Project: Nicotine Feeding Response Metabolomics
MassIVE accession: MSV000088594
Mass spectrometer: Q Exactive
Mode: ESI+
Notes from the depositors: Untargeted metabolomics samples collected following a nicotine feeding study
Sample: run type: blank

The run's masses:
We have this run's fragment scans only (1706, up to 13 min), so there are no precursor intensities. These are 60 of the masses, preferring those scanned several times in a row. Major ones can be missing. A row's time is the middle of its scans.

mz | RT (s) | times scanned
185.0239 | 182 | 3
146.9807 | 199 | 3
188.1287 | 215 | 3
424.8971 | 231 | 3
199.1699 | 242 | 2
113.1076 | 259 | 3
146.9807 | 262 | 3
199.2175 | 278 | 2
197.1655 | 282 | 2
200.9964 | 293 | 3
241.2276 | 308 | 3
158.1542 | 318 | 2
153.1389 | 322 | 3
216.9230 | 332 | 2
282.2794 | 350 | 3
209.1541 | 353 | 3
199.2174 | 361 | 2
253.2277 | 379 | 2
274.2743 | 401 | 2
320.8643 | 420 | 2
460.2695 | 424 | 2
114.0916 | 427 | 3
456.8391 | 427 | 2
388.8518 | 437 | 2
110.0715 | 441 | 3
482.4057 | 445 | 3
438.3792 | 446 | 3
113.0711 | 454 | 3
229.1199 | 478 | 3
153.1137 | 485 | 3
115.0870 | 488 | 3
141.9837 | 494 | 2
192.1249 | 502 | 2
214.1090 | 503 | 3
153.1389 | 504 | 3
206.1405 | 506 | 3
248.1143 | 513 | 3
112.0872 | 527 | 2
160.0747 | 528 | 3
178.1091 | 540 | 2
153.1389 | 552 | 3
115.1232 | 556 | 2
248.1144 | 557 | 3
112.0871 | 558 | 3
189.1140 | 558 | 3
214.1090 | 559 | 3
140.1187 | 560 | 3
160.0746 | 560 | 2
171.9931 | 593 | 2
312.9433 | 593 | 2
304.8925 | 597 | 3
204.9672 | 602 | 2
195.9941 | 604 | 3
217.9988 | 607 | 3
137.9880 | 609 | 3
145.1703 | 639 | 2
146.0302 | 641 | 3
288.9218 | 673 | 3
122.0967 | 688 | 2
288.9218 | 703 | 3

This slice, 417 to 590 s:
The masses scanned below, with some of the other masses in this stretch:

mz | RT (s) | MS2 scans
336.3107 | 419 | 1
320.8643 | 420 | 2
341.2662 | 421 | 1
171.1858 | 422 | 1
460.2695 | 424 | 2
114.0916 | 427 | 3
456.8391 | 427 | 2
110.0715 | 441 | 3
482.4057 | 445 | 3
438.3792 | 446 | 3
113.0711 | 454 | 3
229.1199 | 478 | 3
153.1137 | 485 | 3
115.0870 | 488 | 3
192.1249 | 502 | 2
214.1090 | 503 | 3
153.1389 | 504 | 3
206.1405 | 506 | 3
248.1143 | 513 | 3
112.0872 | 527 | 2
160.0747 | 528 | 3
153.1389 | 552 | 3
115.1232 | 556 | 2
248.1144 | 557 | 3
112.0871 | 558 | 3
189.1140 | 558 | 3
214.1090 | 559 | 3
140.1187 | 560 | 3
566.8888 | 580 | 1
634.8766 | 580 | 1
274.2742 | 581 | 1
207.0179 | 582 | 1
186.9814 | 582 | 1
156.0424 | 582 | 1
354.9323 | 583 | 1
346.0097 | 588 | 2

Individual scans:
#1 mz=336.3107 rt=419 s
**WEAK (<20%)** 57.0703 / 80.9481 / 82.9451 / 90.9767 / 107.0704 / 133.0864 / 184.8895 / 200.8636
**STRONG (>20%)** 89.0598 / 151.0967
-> Fragment formulas: 151.0967 C6H15O4+, 107.0704 C4H11O3+, 57.0703 C4H9+. Likely Triethylene Glycol Monododecyl Ether, CCCCCCCCCCCCOCCOCCOCCO or a close isomer (C18H38O4, [M+NH4]+). Class: Organooxygen compounds.

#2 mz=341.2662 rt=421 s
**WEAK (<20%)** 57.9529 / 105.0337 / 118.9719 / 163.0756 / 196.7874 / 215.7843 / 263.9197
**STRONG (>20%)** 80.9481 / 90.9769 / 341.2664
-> Appears at about the same time as scan 1, and together they fit one molecule, C18H38O4, as [M+NH4]+ there and [M+Na]+ here. The ion is then C18H38NaO4+.

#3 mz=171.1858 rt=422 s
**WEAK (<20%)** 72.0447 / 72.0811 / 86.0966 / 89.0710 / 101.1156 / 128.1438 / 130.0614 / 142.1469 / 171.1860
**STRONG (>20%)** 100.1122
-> Likely formula C10H22N2 ([M+H]+, ion C10H23N2+).

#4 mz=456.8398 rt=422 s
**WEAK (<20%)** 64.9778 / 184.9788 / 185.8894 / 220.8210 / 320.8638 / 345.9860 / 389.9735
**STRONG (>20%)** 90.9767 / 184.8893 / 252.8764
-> Reads as inorganic or metal-containing ion.

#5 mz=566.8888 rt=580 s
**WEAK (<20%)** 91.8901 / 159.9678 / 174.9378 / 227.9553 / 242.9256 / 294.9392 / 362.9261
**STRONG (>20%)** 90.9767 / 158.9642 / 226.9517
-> Reads as salt cluster ion.

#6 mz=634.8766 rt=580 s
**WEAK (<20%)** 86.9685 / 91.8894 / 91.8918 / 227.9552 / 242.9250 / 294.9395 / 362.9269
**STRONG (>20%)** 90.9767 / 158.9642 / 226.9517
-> Reads as salt cluster ion.

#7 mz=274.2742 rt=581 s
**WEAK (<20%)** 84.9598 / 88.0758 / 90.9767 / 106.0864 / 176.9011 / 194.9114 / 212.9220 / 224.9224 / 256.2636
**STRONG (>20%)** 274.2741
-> Precursor loses H2O to 256.2636. Tentative composition C16H36NO2+.

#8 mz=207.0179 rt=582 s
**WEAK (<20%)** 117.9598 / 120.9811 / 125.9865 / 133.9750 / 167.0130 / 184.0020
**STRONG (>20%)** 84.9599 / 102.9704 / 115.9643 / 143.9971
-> Reads as inorganic or metal-containing ion.

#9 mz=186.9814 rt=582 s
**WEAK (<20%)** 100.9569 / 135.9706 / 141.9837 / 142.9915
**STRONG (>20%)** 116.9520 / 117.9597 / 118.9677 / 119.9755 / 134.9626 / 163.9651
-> Reads as inorganic or metal-containing ion.

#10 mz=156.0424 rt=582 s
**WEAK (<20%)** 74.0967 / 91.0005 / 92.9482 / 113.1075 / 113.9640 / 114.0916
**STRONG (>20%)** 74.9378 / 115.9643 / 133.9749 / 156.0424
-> Reads as inorganic or metal-containing ion. This scan alone may not settle the call.

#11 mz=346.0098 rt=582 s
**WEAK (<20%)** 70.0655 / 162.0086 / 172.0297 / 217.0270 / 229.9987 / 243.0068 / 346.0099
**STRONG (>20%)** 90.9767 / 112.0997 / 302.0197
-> Probably not a sample metabolite as such: iron adduct ion, FeC10H14N2O8+. This scan alone may not settle the call.

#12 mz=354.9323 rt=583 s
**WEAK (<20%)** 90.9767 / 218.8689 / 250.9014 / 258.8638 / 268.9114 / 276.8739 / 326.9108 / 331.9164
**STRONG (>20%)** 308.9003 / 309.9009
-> Reads as inorganic or metal-containing ion.

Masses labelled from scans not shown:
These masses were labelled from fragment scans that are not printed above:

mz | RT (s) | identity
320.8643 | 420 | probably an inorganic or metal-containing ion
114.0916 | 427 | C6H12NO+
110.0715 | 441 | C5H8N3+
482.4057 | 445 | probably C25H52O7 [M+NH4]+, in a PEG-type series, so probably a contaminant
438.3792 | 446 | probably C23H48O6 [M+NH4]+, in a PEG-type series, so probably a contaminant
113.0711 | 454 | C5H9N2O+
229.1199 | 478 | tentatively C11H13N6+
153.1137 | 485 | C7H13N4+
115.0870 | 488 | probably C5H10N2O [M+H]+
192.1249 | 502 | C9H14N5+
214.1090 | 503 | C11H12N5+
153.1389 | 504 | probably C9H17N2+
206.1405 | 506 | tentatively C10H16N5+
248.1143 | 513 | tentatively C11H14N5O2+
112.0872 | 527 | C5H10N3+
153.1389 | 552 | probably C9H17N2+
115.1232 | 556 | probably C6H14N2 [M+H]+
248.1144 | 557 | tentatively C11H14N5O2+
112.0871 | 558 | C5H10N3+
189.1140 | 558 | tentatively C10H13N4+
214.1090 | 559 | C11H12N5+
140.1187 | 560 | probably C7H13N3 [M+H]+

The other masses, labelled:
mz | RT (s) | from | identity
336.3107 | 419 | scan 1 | likely Triethylene Glycol Monododecyl Ether or an isomer, C18H38O4 [M+NH4]+, usually a lab contaminant
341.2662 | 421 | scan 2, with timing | probably [M+Na]+ of the molecule that gives 336.3107 (likely Triethylene Glycol Monododecyl Ether or an isomer), usually a lab contaminant
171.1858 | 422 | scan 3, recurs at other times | probably C10H22N2 [M+H]+ (perhaps background, or a peak's tail)
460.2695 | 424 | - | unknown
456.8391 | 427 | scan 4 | probably an inorganic or metal-containing ion
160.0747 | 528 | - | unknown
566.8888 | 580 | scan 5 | probably a salt cluster ion
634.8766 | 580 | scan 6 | probably a salt cluster ion
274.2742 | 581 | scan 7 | tentatively C16H36NO2+
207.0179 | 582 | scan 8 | probably an inorganic or metal-containing ion
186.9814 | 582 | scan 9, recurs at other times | probably an inorganic or metal-containing ion (perhaps background, or a peak's tail)
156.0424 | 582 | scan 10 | probably an inorganic or metal-containing ion
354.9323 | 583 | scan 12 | probably an inorganic or metal-containing ion
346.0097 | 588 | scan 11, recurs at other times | probably an iron adduct ion (perhaps background, or a peak's tail)

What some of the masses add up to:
- At 419 s, 2 masses probably come from one molecule, likely Triethylene Glycol Monododecyl Ether or an isomer (C18H38O4), usually a lab contaminant: 336.3107 [M+NH4]+ and 341.2662 [M+Na]+.